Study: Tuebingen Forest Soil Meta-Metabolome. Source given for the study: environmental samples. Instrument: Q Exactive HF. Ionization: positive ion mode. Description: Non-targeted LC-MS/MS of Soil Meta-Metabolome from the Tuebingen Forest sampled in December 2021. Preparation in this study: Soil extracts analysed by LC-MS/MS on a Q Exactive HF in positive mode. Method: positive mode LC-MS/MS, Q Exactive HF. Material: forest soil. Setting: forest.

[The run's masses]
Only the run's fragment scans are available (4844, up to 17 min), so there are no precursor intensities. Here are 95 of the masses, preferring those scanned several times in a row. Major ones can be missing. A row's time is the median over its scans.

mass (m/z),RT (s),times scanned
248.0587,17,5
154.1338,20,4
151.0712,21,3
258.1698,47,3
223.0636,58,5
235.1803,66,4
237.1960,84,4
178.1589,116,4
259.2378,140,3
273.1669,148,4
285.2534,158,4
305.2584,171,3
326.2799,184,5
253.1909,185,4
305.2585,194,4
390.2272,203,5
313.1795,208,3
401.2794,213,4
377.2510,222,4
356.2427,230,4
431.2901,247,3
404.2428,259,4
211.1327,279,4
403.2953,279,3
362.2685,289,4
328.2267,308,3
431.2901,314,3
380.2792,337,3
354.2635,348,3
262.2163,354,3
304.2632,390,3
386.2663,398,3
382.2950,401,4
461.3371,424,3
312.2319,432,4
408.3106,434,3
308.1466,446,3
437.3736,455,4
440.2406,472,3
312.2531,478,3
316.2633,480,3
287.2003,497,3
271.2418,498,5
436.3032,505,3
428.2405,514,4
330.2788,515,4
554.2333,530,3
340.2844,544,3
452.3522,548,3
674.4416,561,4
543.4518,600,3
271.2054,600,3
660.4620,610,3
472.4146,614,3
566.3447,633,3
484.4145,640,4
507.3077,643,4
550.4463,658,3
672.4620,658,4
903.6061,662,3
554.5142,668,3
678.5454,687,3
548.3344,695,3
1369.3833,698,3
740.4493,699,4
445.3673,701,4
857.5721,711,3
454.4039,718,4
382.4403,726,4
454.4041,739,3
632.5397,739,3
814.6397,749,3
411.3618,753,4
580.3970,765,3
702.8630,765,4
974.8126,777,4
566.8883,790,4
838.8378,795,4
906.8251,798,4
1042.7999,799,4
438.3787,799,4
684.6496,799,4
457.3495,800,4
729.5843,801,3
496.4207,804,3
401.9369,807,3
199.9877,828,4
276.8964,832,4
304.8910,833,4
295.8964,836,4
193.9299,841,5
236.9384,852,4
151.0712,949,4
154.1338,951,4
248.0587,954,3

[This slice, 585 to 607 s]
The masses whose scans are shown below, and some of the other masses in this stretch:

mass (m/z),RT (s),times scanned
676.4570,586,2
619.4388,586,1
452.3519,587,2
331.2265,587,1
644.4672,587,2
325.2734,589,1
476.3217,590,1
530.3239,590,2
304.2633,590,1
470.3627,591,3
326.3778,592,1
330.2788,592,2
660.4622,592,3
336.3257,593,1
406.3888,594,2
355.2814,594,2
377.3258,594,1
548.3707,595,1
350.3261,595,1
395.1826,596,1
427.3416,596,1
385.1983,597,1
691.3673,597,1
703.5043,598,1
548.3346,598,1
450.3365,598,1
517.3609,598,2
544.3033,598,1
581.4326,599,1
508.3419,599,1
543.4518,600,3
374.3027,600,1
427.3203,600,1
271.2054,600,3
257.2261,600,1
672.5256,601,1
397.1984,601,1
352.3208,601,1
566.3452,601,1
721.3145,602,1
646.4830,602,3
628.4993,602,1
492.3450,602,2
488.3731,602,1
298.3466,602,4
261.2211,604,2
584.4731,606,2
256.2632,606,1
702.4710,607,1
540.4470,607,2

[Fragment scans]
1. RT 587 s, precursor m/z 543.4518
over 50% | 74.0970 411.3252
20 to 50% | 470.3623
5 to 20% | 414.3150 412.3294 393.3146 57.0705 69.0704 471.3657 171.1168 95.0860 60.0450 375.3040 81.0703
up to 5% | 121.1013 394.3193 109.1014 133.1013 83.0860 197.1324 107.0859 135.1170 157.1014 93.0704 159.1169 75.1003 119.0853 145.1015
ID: By mass alone: 171.1168 C13H15+, 95.0860 C7H11+, 81.0703 C6H9+. No confident formula. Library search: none.

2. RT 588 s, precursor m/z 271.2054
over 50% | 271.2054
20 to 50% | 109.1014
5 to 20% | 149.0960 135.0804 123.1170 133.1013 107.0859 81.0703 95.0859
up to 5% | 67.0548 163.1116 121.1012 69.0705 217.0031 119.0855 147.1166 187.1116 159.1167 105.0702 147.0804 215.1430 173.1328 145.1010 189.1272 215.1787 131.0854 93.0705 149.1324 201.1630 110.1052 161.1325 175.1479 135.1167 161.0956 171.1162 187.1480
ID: Composition C19H27O+; not identified further. Estimated probability 1.00.
Assigned peaks: 271.2054 precursor; 215.1787 C16H23+ (C3H4O lost); 215.1430 C15H19O+ (C4H8 lost); 201.1630 C15H21+ (C4H6O lost); 189.1272 C13H17O+ (C6H10 lost); 187.1480 C14H19+ (C5H8O lost); 187.1116 C13H15O+ (C6H12 lost); 175.1479 C13H19+ (C6H8O lost); 171.1162 C13H15+; 163.1116 C11H15O+; 161.1325 C12H17+; 161.0956 C11H13O+; 149.1324 C11H17+; 149.0960 C10H13O+; 147.0804 C10H11O+; 135.0804 C9H11O+; 119.0855 C9H11+; 109.1014 C8H13+; 107.0859 C8H11+; 105.0702 C8H9+; 95.0859 C7H11+; 93.0705 C7H9+; 81.0703 C6H9+; 69.0705 C5H9+; 67.0548 C5H7+

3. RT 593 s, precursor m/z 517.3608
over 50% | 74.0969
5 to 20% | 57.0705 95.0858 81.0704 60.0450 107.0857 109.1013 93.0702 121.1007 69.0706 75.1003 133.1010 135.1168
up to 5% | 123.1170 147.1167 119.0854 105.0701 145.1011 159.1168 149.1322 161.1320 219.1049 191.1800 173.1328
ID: By mass alone: 109.1013 C8H13+, 107.0857 C8H11+, 95.0858 C7H11+, 93.0702 C7H9+, 81.0704 C6H9+. No confident formula. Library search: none.

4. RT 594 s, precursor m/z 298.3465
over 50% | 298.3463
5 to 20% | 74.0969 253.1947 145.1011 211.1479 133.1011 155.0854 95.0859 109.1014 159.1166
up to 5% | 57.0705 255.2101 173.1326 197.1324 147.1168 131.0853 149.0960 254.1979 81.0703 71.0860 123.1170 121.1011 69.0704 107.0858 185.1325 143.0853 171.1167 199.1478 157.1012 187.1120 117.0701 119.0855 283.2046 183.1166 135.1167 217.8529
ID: Composition C20H44N+; not identified further.

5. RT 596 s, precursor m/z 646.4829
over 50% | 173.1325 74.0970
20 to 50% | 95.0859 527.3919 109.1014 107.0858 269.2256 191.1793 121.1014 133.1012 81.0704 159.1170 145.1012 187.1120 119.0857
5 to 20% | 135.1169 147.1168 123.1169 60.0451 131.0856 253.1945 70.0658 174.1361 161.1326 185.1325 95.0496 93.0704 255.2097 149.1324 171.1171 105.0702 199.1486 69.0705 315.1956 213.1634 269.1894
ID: Composition C42H64NO4+; not identified further. Estimated probability 0.92.
Assigned peaks: 315.1956 C20H27O3+; 269.2256 C20H29+; 269.1894 C19H25O+; 253.1945 C19H25+; 213.1634 C16H21+; 199.1486 C15H19+; 191.1793 C14H23+; 187.1120 C13H15O+; 185.1325 C14H17+; 171.1171 C13H15+; 161.1326 C12H17+; 149.1324 C11H17+; 119.0857 C9H11+; 109.1014 C8H13+; 107.0858 C8H11+; 105.0702 C8H9+; 95.0859 C7H11+; 95.0496 C6H7O+; 93.0704 C7H9+; 81.0704 C6H9+; 69.0705 C5H9+

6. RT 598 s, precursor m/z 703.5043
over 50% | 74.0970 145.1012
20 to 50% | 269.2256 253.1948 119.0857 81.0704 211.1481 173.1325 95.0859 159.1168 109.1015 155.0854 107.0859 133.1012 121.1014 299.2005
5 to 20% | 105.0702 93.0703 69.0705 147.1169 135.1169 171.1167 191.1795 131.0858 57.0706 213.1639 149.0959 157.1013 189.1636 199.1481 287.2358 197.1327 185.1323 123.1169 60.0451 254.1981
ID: By mass alone: 171.1167 C13H15+, 157.1013 C12H13+, 155.0854 C12H11+, 149.0959 C10H13O+, 119.0857 C9H11+, 109.1015 C8H13+, 107.0859 C8H11+, 105.0702 C8H9+, 95.0859 C7H11+, 93.0703 C7H9+. No confident formula. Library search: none.

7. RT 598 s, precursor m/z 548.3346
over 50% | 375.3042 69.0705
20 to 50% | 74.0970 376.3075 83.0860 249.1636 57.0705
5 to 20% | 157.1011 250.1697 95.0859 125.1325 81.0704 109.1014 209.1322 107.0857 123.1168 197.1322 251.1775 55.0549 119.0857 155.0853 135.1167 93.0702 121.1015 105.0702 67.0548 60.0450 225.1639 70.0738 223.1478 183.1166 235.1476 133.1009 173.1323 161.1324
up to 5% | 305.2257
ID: By mass alone: 161.1324 C12H17+, 157.1011 C12H13+, 155.0853 C12H11+, 125.1325 C9H17+, 119.0857 C9H11+, 109.1014 C8H13+, 107.0857 C8H11+, 105.0702 C8H9+, 95.0859 C7H11+, 93.0702 C7H9+, 83.0860 C6H11+, 81.0704 C6H9+. No confident formula. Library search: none.

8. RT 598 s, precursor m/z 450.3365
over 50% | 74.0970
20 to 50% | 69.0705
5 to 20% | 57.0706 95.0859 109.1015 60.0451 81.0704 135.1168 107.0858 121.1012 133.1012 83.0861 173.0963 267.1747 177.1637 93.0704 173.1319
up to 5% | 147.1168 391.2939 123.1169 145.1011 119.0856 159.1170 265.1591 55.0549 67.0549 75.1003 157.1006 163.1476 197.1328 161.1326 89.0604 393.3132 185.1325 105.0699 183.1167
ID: Ion formula probably C30H44NO2+. This ion alone may not settle the call. Estimated probability 0.81.
Assigned peaks: 267.1747 C19H23O+; 265.1591 C19H21O+; 177.1637 C13H21+; 173.0963 C12H13O+; 119.0856 C9H11+; 109.1015 C8H13+; 107.0858 C8H11+; 95.0859 C7H11+; 93.0704 C7H9+; 83.0861 C6H11+; 81.0704 C6H9+; 69.0705 C5H9+; 67.0549 C5H7+; 57.0706 C4H9+; 55.0549 C4H7+

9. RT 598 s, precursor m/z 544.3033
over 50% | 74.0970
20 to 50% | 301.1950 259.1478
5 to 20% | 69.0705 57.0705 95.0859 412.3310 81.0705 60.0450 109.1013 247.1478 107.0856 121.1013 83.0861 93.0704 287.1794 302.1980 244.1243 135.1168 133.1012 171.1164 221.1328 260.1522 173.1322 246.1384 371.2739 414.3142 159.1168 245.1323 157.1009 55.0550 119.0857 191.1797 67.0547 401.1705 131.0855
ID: By mass alone: 157.1009 C12H13+, 119.0857 C9H11+, 109.1013 C8H13+, 107.0856 C8H11+, 95.0859 C7H11+, 67.0547 C5H7+. No confident formula. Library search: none.

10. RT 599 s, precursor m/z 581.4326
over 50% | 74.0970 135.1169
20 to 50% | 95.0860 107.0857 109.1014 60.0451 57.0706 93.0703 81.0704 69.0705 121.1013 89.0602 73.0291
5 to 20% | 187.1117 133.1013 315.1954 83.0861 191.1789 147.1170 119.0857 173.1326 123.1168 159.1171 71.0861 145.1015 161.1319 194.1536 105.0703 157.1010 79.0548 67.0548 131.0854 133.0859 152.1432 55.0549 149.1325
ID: Ion formula probably C36H57N2O4+. This ion alone may not settle the call. Estimated probability 0.50.
Assigned peaks: 315.1954 C20H27O3+; 194.1536 C12H20NO+; 191.1789 C14H23+; 187.1117 C13H15O+; 161.1319 C12H17+; 157.1010 C12H13+; 152.1432 C10H18N+; 149.1325 C11H17+; 119.0857 C9H11+; 109.1014 C8H13+; 107.0857 C8H11+; 105.0703 C8H9+; 95.0860 C7H11+; 93.0703 C7H9+; 83.0861 C6H11+; 81.0704 C6H9+; 79.0548 C6H7+; 74.0970 C4H12N+; 73.0291 C3H5O2+; 71.0861 C5H11+; 69.0705 C5H9+; 67.0548 C5H7+; 60.0451 C2H6NO+; 57.0706 C4H9+; 55.0549 C4H7+

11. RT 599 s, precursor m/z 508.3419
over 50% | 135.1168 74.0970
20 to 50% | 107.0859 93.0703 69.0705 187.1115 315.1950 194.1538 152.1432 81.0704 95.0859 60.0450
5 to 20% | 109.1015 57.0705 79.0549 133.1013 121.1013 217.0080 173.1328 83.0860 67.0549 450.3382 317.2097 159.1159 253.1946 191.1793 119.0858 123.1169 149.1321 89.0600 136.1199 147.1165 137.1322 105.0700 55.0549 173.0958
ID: Composition C32H46NO4+; not identified further. This ion alone may not settle the call. Estimated probability 0.97.
Assigned peaks: 315.1950 C20H27O3+; 253.1946 C19H25+; 194.1538 C12H20NO+; 191.1793 C14H23+; 187.1115 C13H15O+; 173.0958 C12H13O+; 152.1432 C10H18N+; 149.1321 C11H17+; 137.1322 C10H17+; 119.0858 C9H11+; 109.1015 C8H13+; 107.0859 C8H11+; 105.0700 C8H9+; 95.0859 C7H11+; 93.0703 C7H9+; 83.0860 C6H11+; 81.0704 C6H9+; 79.0549 C6H7+; 74.0970 C4H12N+; 69.0705 C5H9+; 67.0549 C5H7+; 60.0450 C2H6NO+; 57.0705 C4H9+; 55.0549 C4H7+

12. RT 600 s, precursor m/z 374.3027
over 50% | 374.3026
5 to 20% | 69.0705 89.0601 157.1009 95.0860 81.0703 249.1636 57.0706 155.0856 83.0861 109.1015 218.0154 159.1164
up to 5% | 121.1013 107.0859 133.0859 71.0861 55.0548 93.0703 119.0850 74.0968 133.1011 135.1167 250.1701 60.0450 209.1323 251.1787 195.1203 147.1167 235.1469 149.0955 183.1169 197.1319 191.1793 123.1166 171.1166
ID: Composition C22H41NNaO2+; not identified further. This ion alone may not settle the call. Estimated probability 0.96.
Assigned peaks: 374.3026 precursor; 191.1793 C14H23+; 171.1166 C13H15+; 157.1009 C12H13+; 149.0955 C10H13O+; 119.0850 C9H11+; 109.1015 C8H13+; 107.0859 C8H11+; 95.0860 C7H11+; 93.0703 C7H9+; 83.0861 C6H11+; 81.0703 C6H9+; 74.0968 C4H12N+; 71.0861 C5H11+; 69.0705 C5H9+; 60.0450 C2H6NO+; 57.0706 C4H9+; 55.0548 C4H7+

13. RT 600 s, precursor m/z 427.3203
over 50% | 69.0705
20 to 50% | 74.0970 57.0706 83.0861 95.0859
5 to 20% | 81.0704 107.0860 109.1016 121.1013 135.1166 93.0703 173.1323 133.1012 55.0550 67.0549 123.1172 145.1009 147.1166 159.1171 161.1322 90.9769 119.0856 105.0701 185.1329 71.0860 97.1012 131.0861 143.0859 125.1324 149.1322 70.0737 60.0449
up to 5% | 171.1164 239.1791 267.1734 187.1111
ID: Composition C28H43O3+; not identified further. Estimated probability 1.00. Class: Steroids and steroid derivatives.
Assigned peaks: 239.1791 C18H23+; 187.1111 C13H15O+; 185.1329 C14H17+; 171.1164 C13H15+; 161.1322 C12H17+; 149.1322 C11H17+; 143.0859 C11H11+; 125.1324 C9H17+; 119.0856 C9H11+; 109.1016 C8H13+; 107.0860 C8H11+; 105.0701 C8H9+; 97.1012 C7H13+; 95.0859 C7H11+; 93.0703 C7H9+; 83.0861 C6H11+; 81.0704 C6H9+; 71.0860 C5H11+; 69.0705 C5H9+; 67.0549 C5H7+; 57.0706 C4H9+; 55.0550 C4H7+

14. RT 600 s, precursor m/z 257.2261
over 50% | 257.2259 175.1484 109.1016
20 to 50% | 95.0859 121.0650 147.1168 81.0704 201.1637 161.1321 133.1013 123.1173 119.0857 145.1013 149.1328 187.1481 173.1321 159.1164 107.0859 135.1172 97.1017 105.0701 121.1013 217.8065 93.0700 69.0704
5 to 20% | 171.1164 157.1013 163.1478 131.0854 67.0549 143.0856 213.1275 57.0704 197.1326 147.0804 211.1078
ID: Composition C19H29+; not identified further. Estimated probability 1.00.
Assigned peaks: 257.2259 precursor; 201.1637 C15H21+ (C4H8 lost); 187.1481 C14H19+ (C5H10 lost); 175.1484 C13H19+ (C6H10 lost); 171.1164 C13H15+ (C6H14 lost); 163.1478 C12H19+ (C7H10 lost); 161.1321 C12H17+ (C7H12 lost); 157.1013 C12H13+; 149.1328 C11H17+; 143.0856 C11H11+; 119.0857 C9H11+; 109.1016 C8H13+; 107.0859 C8H11+; 105.0701 C8H9+; 97.1017 C7H13+; 95.0859 C7H11+; 93.0700 C7H9+; 81.0704 C6H9+; 69.0704 C5H9+; 67.0549 C5H7+; 57.0704 C4H9+
Ranked candidates: 0.08 Androstane-3,17-diol, CC12CCC3C(CCC4CC(O)CCC43C)C1CCC2O as [M+H-2H2O]+; 0.08 CC12CCCC1C1CC=C3CC(O)CCC3(C)C1CC2 as [M+H-H2O]+; 0.08 CC12CCCC=C1CCC1C2CCC2(C)C(O)CCC12 as [M+H-H2O]+; 0.76 something else

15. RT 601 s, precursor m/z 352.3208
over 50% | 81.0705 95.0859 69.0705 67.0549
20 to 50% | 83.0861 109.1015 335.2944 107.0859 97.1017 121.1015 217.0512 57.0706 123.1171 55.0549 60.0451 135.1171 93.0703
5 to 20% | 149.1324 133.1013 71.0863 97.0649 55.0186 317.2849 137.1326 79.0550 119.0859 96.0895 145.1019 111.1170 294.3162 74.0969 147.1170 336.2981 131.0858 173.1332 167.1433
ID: Composition C22H42NO2+; not identified further. Estimated probability 0.98.
Assigned peaks: 335.2944 C22H39O2+ (NH3 lost); 317.2849 C22H37O+ (H2O + NH3 lost); 294.3162 C20H40N+ (C2H2O2 lost); 167.1433 C11H19O+; 149.1324 C11H17+; 137.1326 C10H17+; 119.0859 C9H11+; 111.1170 C8H15+; 109.1015 C8H13+; 107.0859 C8H11+; 97.1017 C7H13+; 97.0649 C6H9O+; 95.0859 C7H11+; 93.0703 C7H9+; 83.0861 C6H11+; 81.0705 C6H9+; 79.0550 C6H7+; 71.0863 C5H11+; 69.0705 C5H9+; 67.0549 C5H7+; 57.0706 C4H9+; 55.0549 C4H7+; 55.0186 C3H3O+

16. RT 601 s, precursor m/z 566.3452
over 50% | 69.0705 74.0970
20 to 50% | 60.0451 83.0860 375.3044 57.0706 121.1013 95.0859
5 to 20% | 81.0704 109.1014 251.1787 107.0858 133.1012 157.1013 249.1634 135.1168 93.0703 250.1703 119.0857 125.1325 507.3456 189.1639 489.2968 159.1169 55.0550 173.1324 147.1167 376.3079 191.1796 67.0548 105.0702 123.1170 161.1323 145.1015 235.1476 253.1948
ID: By mass alone: 161.1323 C12H17+, 157.1013 C12H13+, 125.1325 C9H17+, 119.0857 C9H11+, 109.1014 C8H13+, 107.0858 C8H11+, 105.0702 C8H9+, 95.0859 C7H11+, 93.0703 C7H9+, 83.0860 C6H11+. No confident formula. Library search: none.

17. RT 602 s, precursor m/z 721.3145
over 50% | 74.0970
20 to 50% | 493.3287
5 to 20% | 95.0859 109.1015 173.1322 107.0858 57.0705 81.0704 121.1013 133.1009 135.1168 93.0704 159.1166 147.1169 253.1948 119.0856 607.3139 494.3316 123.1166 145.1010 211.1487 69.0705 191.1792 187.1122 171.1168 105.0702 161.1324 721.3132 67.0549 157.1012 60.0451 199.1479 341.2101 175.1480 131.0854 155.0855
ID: By mass alone: 171.1168 C13H15+, 161.1324 C12H17+, 157.1012 C12H13+, 155.0855 C12H11+, 119.0856 C9H11+, 109.1015 C8H13+, 107.0858 C8H11+, 105.0702 C8H9+, 95.0859 C7H11+. No confident formula. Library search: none.

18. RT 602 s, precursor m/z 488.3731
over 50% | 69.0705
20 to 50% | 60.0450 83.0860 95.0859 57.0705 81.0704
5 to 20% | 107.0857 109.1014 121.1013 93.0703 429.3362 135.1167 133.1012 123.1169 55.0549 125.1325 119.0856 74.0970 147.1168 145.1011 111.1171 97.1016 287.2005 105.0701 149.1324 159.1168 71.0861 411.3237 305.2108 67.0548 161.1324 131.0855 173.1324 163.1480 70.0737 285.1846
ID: Composition C30H50NO4+; not identified further. Estimated probability 1.00.
Assigned peaks: 429.3362 C28H45O3+ (C2H5NO lost); 305.2108 C19H29O3+; 287.2005 C19H27O2+; 285.1846 C19H25O2+; 163.1480 C12H19+; 161.1324 C12H17+; 149.1324 C11H17+; 125.1325 C9H17+; 119.0856 C9H11+; 111.1171 C8H15+; 109.1014 C8H13+; 107.0857 C8H11+; 105.0701 C8H9+; 97.1016 C7H13+; 95.0859 C7H11+; 93.0703 C7H9+; 83.0860 C6H11+; 81.0704 C6H9+; 71.0861 C5H11+; 69.0705 C5H9+; 67.0548 C5H7+; 57.0705 C4H9+; 55.0549 C4H7+

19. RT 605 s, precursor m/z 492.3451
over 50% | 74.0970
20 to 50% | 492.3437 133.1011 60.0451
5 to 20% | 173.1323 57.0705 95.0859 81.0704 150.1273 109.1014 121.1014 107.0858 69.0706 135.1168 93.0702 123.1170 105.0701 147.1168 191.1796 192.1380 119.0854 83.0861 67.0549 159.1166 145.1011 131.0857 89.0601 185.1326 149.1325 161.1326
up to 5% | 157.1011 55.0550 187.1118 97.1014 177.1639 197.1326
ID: Composition C30H47NNaO3+; not identified further. This ion alone may not settle the call. Estimated probability 0.93.
Assigned peaks: 492.3437 precursor; 197.1326 C15H17+; 192.1380 C12H18NO+; 191.1796 C14H23+; 187.1118 C13H15O+; 185.1326 C14H17+; 177.1639 C13H21+; 161.1326 C12H17+; 157.1011 C12H13+; 150.1273 C10H16N+; 149.1325 C11H17+; 119.0854 C9H11+; 109.1014 C8H13+; 107.0858 C8H11+; 105.0701 C8H9+; 97.1014 C7H13+; 95.0859 C7H11+; 93.0702 C7H9+; 83.0861 C6H11+; 81.0704 C6H9+; 74.0970 C4H12N+; 69.0706 C5H9+; 67.0549 C5H7+; 60.0451 C2H6NO+; 57.0705 C4H9+; 55.0550 C4H7+

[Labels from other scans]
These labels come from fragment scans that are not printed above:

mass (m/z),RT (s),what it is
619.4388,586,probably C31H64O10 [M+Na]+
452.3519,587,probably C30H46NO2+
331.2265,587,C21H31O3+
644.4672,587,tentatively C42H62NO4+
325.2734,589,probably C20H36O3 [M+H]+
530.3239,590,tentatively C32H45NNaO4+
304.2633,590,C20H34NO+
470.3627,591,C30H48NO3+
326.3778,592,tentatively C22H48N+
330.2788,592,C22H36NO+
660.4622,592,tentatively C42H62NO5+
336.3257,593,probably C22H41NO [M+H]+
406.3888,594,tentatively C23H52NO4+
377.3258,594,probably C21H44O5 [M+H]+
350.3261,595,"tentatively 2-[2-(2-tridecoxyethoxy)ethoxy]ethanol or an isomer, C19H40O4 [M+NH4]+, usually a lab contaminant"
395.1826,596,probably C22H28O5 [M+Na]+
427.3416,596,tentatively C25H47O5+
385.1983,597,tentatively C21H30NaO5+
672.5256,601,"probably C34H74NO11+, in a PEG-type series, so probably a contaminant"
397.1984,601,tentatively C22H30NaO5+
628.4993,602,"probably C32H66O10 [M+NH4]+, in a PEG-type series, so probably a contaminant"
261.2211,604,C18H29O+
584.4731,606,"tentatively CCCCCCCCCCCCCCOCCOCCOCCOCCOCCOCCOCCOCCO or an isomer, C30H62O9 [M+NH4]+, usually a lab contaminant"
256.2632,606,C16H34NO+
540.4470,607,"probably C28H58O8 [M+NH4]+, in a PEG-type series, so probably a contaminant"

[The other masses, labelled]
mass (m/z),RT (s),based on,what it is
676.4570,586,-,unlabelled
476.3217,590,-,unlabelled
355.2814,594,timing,"probably [M+Na]+ of the molecule that gives 350.3261 (tentatively 2-[2-(2-tridecoxyethoxy)ethoxy]ethanol or an isomer), usually a lab contaminant"
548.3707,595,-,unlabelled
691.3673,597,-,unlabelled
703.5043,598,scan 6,unlabelled
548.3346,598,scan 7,unlabelled
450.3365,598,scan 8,tentatively C30H44NO2+
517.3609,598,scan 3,unlabelled
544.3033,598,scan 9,unlabelled
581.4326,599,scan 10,tentatively C36H57N2O4+
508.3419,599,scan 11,probably C32H46NO4+
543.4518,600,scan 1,unlabelled
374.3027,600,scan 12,probably C22H41NNaO2+
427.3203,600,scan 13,C28H43O3+
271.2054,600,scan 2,C19H27O+
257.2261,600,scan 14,C19H29+
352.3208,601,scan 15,C22H42NO2+
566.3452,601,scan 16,unlabelled
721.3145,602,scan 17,unlabelled
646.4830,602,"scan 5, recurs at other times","C42H64NO4+ (perhaps background, or a peak's tail)"
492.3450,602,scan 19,probably C30H47NNaO3+
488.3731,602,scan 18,C30H50NO4+
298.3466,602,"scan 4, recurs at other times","probably C20H44N+ (perhaps background, or a peak's tail)"
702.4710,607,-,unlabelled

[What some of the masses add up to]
- At 595 s, 2 masses probably come from one molecule, tentatively 2-[2-(2-tridecoxyethoxy)ethoxy]ethanol or an isomer (C19H40O4), usually a lab contaminant: 350.3261 [M+NH4]+ and 355.2814 [M+Na]+.